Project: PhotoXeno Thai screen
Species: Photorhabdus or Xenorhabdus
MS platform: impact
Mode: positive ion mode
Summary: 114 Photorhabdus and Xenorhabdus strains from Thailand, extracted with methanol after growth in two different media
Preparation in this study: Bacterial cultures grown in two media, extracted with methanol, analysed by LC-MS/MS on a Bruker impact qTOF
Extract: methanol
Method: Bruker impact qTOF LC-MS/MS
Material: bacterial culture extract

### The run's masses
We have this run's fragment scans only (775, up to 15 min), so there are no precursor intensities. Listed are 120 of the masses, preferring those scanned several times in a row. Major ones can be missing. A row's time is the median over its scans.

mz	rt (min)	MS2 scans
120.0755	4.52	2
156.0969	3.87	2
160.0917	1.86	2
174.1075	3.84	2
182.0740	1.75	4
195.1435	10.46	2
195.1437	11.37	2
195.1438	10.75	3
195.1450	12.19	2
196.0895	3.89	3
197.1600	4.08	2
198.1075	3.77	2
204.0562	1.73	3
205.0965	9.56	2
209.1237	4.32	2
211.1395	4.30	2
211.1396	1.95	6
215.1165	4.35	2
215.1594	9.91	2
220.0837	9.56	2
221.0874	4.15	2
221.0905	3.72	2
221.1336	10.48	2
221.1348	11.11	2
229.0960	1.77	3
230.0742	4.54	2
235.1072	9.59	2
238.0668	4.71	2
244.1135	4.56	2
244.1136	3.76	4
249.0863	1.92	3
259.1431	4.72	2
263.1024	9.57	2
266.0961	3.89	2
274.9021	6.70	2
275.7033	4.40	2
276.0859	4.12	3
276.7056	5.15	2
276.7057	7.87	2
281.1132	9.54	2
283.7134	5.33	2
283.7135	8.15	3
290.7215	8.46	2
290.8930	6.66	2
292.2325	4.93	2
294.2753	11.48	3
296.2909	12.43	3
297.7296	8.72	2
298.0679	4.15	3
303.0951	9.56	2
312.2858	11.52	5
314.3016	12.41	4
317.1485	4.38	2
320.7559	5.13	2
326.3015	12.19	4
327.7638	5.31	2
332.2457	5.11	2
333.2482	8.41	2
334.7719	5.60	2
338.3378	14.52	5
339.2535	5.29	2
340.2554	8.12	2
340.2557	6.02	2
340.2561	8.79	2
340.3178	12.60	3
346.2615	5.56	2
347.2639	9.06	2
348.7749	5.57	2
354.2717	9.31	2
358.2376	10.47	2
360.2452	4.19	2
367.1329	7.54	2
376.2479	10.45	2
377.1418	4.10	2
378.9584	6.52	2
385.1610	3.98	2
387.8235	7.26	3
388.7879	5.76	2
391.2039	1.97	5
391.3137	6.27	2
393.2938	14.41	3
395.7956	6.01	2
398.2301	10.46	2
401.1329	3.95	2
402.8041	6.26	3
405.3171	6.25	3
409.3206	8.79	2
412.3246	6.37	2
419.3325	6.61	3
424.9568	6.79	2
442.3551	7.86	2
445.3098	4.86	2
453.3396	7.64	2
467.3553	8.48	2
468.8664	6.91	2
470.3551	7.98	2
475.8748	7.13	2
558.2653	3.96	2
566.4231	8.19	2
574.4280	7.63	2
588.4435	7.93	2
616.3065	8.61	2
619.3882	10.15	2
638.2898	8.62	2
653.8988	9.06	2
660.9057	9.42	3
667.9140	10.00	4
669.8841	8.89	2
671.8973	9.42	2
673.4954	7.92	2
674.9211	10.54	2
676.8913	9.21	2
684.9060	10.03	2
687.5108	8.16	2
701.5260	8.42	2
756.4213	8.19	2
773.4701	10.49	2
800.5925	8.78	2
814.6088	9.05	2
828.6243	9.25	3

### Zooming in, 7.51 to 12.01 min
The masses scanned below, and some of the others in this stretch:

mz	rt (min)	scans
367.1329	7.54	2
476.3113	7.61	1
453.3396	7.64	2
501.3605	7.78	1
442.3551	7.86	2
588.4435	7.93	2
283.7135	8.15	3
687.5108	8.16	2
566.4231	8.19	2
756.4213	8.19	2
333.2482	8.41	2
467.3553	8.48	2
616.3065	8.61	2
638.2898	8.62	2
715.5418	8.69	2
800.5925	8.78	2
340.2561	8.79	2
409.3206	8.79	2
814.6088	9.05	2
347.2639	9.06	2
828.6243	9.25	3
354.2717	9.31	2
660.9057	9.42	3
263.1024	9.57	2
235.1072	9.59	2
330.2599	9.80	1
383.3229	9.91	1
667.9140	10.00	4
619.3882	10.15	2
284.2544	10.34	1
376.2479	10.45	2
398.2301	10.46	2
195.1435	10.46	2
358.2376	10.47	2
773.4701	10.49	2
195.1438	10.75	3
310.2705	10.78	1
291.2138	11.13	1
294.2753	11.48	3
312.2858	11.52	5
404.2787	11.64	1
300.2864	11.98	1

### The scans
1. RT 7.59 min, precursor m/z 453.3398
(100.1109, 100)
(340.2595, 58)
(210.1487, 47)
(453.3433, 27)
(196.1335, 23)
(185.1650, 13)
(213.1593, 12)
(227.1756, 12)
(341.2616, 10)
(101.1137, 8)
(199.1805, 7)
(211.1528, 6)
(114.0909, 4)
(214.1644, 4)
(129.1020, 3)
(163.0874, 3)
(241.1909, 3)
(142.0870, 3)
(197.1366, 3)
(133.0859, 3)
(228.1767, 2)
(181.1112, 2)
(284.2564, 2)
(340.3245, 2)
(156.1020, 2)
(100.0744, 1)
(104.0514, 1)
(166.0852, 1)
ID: Low-mass fragments fit 100.1109 C6H14N+. Tentative formulas, best first: C24H45N4O4+, score 0.09. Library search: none.

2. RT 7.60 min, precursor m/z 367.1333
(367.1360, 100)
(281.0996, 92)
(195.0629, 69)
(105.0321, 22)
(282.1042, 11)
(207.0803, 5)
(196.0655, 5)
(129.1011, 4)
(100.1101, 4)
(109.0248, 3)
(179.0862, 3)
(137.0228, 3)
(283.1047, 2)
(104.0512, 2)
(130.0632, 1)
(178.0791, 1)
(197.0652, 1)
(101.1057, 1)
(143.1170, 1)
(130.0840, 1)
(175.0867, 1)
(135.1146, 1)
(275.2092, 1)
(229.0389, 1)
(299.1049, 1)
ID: Best ion formula, uncertain: C16H24NaO8+.
Assigned peaks:
207.0803: C15H11O+
367.1360: C16H24NaO8+ precursor

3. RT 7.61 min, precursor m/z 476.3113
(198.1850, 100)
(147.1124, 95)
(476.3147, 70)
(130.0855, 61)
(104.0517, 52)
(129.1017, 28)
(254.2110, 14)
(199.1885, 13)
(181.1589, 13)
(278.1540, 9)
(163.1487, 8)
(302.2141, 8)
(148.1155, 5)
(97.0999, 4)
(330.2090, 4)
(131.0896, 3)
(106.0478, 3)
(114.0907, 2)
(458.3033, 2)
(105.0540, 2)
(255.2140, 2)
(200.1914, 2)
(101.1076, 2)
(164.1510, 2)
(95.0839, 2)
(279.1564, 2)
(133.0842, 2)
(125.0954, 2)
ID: Likely formula C23H45N3O5S ([M+H]+, ion C23H46N3O5S+).
Ranked candidates for C23H45N3O5S [M+H]+:
CCCCCCCCCC(O)CC(=O)NC(CCSC)C(=O)NC(CCCCN)C(=O)O (in silico): 21%
not listed: 79%
Assigned peaks:
97.0999: C7H13+
104.0517: C4H10NS+
129.1017: C6H13N2O+
130.0855: C6H12NO2+
147.1124: C6H15N2O2+
163.1487: C12H19+
181.1589: C12H21O+
198.1850: C12H24NO+
254.2110: C15H28NO2+
278.1540: C11H24N3O3S+ loss of C12H22O2
302.2141: C16H32NO2S+ loss of C7H14N2O3
476.3147: C23H46N3O5S+ precursor

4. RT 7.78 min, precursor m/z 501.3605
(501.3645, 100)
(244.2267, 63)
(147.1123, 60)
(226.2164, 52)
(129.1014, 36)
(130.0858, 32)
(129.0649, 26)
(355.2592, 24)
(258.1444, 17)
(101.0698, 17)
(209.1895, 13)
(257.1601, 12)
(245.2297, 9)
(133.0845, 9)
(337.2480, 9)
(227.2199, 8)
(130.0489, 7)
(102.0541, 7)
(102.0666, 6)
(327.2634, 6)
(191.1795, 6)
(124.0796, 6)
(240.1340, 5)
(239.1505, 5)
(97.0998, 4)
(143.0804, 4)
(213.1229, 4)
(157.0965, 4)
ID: Likely formula C25H48N4O6 ([M+H]+, ion C25H49N4O6+).
Ranked candidates for C25H48N4O6 [M+H]+:
CCCCCCCCCCCC(O)CC(=O)NC(CCC(N)=O)C(=O)NC(CCCCN)C(=O)O (in silico): 15%
not listed: 85%
Assigned peaks:
97.0998: C7H13+
101.0698: C4H9N2O+
102.0541: C4H8NO2+
102.0666: C3H8N3O+
129.0649: C5H9N2O2+
129.1014: C6H13N2O+
130.0489: C5H8NO3+
130.0858: C6H12NO2+
143.0804: C6H11N2O2+
147.1123: C6H15N2O2+
157.0965: C7H13N2O2+
191.1795: C14H23+
209.1895: C14H25O+
213.1229: C10H17N2O3+
226.2164: C14H28NO+
240.1340: C11H18N3O3+
244.2267: C14H30NO2+
257.1601: C11H21N4O3+
501.3645: C25H49N4O6+ precursor

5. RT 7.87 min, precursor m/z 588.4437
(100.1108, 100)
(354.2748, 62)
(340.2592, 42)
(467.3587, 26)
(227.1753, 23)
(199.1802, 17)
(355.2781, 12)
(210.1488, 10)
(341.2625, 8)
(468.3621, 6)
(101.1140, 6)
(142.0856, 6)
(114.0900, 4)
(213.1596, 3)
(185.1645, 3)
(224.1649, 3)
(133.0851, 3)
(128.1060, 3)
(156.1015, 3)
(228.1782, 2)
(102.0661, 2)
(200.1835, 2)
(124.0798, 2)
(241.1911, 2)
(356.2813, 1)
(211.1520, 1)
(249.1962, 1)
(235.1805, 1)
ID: Tentatively CNC(C(=O)N(C)C(CC(C)C)C(=O)N(C)C(C(=O)N(C)C(C(=O)NCCc1ccccc1)C(C)C)C(C)C)C(C)C or a related isomer (C33H57N5O4, [M+H]+). Class: Carboxylic acids and derivatives.
Assigned peaks:
100.1108: C6H14N+
142.0856: C7H12NO2+
199.1802: C11H23N2O+
210.1488: C12H20NO2+
227.1753: C12H23N2O2+

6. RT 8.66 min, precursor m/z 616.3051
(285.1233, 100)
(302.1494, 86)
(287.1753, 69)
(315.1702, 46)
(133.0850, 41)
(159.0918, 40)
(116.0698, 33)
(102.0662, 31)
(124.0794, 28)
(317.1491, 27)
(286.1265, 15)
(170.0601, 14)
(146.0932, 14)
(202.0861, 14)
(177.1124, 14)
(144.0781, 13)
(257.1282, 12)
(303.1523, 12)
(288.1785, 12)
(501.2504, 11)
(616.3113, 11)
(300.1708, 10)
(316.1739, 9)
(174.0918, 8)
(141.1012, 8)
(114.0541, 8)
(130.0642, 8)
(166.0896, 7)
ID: Likely formula C34H41N5O6 ([M+H]+, ion C34H42N5O6+). Class: Peptidomimetics.
Assigned peaks:
102.0662: C3H8N3O+
114.0541: C5H8NO2+
116.0698: C5H10NO2+
130.0642: C9H8N+
141.1012: C7H13N2O+
144.0781: C10H10N+
159.0918: C10H11N2+
170.0601: C11H8NO+
174.0918: C11H12NO+
202.0861: C12H12NO2+
501.2504: C29H33N4O4+ loss of C5H9NO2
616.3113: C34H42N5O6+ precursor

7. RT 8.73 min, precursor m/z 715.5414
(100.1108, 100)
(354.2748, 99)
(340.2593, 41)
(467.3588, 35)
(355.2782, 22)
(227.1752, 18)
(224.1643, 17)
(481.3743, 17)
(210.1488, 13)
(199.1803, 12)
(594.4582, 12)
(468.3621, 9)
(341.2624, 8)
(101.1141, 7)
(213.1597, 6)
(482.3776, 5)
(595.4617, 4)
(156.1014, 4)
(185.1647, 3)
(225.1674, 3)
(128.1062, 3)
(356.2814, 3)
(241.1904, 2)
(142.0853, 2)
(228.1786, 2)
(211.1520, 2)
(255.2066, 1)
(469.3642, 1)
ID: Likely formula C40H70N6O5 ([M+H]+, ion C40H71N6O5+). Class: Carboxylic acids and derivatives.
Assigned peaks:
100.1108: C6H14N+
199.1803: C11H23N2O+
210.1488: C12H20NO2+
213.1597: C11H21N2O2+
224.1643: C13H22NO2+
227.1752: C12H23N2O2+

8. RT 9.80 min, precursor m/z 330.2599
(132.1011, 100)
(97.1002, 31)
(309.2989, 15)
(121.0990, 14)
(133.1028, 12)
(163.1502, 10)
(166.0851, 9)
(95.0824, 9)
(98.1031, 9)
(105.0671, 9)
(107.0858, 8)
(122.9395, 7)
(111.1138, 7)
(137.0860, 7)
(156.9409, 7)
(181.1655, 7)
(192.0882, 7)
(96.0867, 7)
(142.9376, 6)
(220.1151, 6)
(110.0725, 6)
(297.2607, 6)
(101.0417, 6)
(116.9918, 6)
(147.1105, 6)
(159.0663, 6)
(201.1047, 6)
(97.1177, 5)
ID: Ion formula C18H36NO4+; adduct and structure open.
Assigned peaks:
97.1002: C7H13+
107.0858: C8H11+
121.0990: C9H13+
132.1011: C6H14NO2+ loss of C12H22O2
166.0851: C9H12NO2+

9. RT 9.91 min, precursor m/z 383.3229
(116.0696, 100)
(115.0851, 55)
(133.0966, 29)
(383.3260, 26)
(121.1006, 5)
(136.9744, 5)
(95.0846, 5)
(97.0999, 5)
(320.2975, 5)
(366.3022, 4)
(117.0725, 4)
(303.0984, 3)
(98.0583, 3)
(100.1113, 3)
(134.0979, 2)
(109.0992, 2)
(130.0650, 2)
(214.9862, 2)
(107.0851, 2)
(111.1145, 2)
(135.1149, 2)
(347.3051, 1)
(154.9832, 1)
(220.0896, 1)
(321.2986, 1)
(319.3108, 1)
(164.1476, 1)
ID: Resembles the [M+H]+ spectrum of FA 20:1 amide of ornithine (m/z 425.3738); the precursor differs by -C3H6. Formula C22H42N2O3, [M+H]+. Likely change: C3H6 fewer (shorter chain).
Assigned peaks:
95.0846: C7H11+
97.0999: C7H13+
98.0583: C5H8NO+
107.0851: C8H11+
109.0992: C8H13+
111.1145: C8H15+
115.0851: C5H11N2O+
116.0696: C5H10NO2+
121.1006: C9H13+
133.0966: C5H13N2O2+
135.1149: C10H15+
319.3108: C21H39N2+ loss of CH2O2 + H2O
347.3051: C22H39N2O+ loss of 2 H2O
366.3022: C22H40NO3+ loss of NH3
383.3260: C22H43N2O3+ precursor

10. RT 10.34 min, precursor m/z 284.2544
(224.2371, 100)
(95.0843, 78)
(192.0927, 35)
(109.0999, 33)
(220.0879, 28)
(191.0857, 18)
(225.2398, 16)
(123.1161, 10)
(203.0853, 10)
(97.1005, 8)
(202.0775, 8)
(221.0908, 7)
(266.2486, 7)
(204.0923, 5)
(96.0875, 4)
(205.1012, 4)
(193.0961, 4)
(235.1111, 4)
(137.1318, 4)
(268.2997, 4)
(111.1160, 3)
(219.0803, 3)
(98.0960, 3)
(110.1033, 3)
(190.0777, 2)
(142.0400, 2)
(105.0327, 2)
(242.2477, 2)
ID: Ion formula C17H34NO2+; adduct and structure open.
Assigned peaks:
95.0843: C7H11+ loss of C10H23NO2
97.1005: C7H13+ loss of C10H21NO2
109.0999: C8H13+ loss of C9H21NO2
123.1161: C9H15+ loss of C8H19NO2
224.2371: C15H30N+ loss of C2H4O2
266.2486: C17H32NO+ loss of H2O

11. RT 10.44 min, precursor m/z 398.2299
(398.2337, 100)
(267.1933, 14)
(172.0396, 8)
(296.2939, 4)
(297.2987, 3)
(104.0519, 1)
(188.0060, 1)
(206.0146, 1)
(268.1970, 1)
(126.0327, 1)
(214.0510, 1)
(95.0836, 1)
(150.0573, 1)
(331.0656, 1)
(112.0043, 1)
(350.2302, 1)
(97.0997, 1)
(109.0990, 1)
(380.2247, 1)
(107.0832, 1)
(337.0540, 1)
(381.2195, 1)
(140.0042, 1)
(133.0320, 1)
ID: Likely formula C19H37NO4S ([M+Na]+, ion C19H37NNaO4S+). Class: Carboxylic acids and derivatives.
Ranked candidates for C19H37NO4S [M+Na]+:
3-hydroxytetradecanoyl methionine, CCCCCCCCCCCC(O)CC(=O)NC(CCSC)C(=O)O (in silico): 17%
not listed: 83%
Assigned peaks:
97.0997: C7H13+
104.0519: C4H10NS+
112.0043: CH6NO3S+
150.0573: C5H12NO2S+
350.2302: C18H33NNaO4+ loss of CH4S
380.2247: C19H35NNaO3S+ loss of H2O
398.2337: C19H37NNaO4S+ precursor

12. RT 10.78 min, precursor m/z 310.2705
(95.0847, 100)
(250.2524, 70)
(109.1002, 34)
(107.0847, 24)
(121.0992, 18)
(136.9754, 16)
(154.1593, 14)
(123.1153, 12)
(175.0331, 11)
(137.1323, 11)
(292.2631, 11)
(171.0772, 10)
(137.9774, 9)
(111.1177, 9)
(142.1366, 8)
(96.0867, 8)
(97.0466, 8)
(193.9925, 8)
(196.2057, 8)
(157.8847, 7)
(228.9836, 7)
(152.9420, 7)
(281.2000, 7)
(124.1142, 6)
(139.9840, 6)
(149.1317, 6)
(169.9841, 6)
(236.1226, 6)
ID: Ion formula C19H36NO2+; adduct and structure open.
Assigned peaks:
95.0847: C7H11+
107.0847: C8H11+
109.1002: C8H13+
111.1177: C8H15+ loss of C11H21NO2
121.0992: C9H13+ loss of C10H23NO2
123.1153: C9H15+ loss of C10H21NO2
137.1323: C10H17+ loss of C9H19NO2
149.1317: C11H17+ loss of C8H19NO2
154.1593: C10H20N+ loss of C9H16O2
196.2057: C13H26N+ loss of C6H10O2
250.2524: C17H32N+ loss of C2H4O2
292.2631: C19H34NO+ loss of H2O

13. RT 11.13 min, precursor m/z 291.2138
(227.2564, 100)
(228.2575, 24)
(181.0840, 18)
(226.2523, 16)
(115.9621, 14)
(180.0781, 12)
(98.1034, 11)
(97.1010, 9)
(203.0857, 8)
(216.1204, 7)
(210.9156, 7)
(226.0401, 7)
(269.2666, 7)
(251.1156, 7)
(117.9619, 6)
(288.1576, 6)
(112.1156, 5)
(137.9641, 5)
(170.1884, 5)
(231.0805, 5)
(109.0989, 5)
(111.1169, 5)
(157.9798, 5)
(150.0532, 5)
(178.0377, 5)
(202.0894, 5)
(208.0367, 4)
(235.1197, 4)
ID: Low-mass fragments fit 170.1884 C11H24N+, 97.1010 C7H13+. No confident formula. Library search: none.

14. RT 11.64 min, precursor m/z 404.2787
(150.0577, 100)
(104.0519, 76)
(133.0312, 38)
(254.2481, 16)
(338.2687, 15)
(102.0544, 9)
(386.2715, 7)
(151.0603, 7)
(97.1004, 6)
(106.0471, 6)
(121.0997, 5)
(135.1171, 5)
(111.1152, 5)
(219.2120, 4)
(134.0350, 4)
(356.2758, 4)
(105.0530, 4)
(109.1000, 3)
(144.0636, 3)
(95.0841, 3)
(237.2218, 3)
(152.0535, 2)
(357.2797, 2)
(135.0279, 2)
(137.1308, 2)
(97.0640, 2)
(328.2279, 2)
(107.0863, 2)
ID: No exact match. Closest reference: FA 16:1 amide of methionine ([M+H]+ 386.2723), shifted by +18.0106 (+H2O). Ion formula C21H42NO4S+. Likely change: water added: a hydrated form, or a less dehydrated ion of the same compound. The formula is firmer than the structure.
Assigned peaks:
95.0841: C7H11+
97.0640: C6H9O+
97.1004: C7H13+
102.0544: C4H8NO2+
104.0519: C4H10NS+
107.0863: C8H11+
109.1000: C8H13+
111.1152: C8H15+
121.0997: C9H13+
133.0312: C5H9O2S+
135.1171: C10H15+
137.1308: C10H17+
150.0577: C5H12NO2S+
152.0535: C8H10NS+
219.2120: C16H27+
237.2218: C16H29O+ loss of C5H13NO3S
338.2687: C20H36NO3+
356.2758: C20H38NO4+ loss of CH4S

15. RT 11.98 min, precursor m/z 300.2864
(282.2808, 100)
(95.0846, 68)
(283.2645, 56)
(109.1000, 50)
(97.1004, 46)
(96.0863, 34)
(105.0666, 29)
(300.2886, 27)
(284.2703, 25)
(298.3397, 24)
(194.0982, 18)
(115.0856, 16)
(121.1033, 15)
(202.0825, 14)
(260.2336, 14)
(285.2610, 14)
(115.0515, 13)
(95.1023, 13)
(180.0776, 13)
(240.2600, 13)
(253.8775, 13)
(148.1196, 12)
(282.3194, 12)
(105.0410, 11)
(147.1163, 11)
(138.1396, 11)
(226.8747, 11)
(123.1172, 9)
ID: Ion formula C18H38NO2+; adduct and structure open.
Ranked candidates for C18H37NO2 [M+H]+:
Palmitoylethanolamide, CCCCCCCCCCCCCCCC(=O)NCCO: 26%
not listed: 74%
Assigned peaks:
95.0846: C7H11+
97.1004: C7H13+
109.1000: C8H13+
123.1172: C9H15+
147.1163: C11H15+
282.2808: C18H36NO+ loss of H2O
283.2645: C18H35O2+ loss of NH3
300.2886: C18H38NO2+ precursor

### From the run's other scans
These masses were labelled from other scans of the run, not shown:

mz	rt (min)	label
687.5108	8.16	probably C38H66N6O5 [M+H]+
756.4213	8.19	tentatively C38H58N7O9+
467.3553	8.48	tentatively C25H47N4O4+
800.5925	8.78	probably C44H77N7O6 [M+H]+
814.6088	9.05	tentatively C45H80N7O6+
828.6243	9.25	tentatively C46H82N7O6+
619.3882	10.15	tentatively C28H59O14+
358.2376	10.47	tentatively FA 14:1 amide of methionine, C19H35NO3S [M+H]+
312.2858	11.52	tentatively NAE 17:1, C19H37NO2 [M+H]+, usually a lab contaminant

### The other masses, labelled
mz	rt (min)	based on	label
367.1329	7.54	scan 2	tentatively C16H24NaO8+
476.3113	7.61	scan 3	probably C23H45N3O5S [M+H]+
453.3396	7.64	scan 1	unassigned
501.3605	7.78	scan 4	probably C25H48N4O6 [M+H]+
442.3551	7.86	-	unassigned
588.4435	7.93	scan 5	tentatively CNC(C(=O)N(C)C(CC(C)C)C(=O)N(C)C(C(=O)N(C)C(C(=O)NCCc1ccccc1)C(C)C)C(C)C)C(C)C or an isomer, C33H57N5O4 [M+H]+
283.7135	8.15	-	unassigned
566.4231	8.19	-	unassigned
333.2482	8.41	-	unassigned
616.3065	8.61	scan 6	probably C34H41N5O6 [M+H]+
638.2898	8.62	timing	probably [M+Na]+ of the molecule that gives 616.3065 (C34H41N5O6)
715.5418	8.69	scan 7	probably C40H70N6O5 [M+H]+
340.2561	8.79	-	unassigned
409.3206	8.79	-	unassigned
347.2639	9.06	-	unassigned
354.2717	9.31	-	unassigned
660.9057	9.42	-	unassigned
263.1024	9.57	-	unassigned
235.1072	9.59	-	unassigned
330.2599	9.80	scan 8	C18H36NO4+
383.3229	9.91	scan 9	probably C22H42N2O3 [M+H]+
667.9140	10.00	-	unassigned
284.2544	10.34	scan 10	C17H34NO2+
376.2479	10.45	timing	probably [M+H]+ of the molecule that gives 398.2301 (C19H37NO4S)
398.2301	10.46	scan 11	probably C19H37NO4S [M+Na]+
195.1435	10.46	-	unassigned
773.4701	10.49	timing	probably [2M+Na]+ of the molecule that gives 398.2301 (C19H37NO4S)
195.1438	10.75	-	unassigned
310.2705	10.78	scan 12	C19H36NO2+
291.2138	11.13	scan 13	unassigned
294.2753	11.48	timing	probably [M+H-H2O]+ of the molecule that gives 312.2858 (tentatively NAE 17:1), usually a lab contaminant
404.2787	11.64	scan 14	C21H42NO4S+
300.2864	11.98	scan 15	C18H38NO2+

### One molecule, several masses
- At 8.61 min, 2 masses probably come from one molecule, C34H41N5O6: 616.3065 [M+H]+ and 638.2898 [M+Na]+.
- At 10.46 min, 3 masses probably come from one molecule, C19H37NO4S: 398.2301 [M+Na]+, 376.2479 [M+H]+ and 773.4701 [2M+Na]+.
- At 11.52 min, 2 masses probably come from one molecule, tentatively NAE 17:1 (C19H37NO2), usually a lab contaminant: 312.2858 [M+H]+ and 294.2753 [M+H-H2O]+.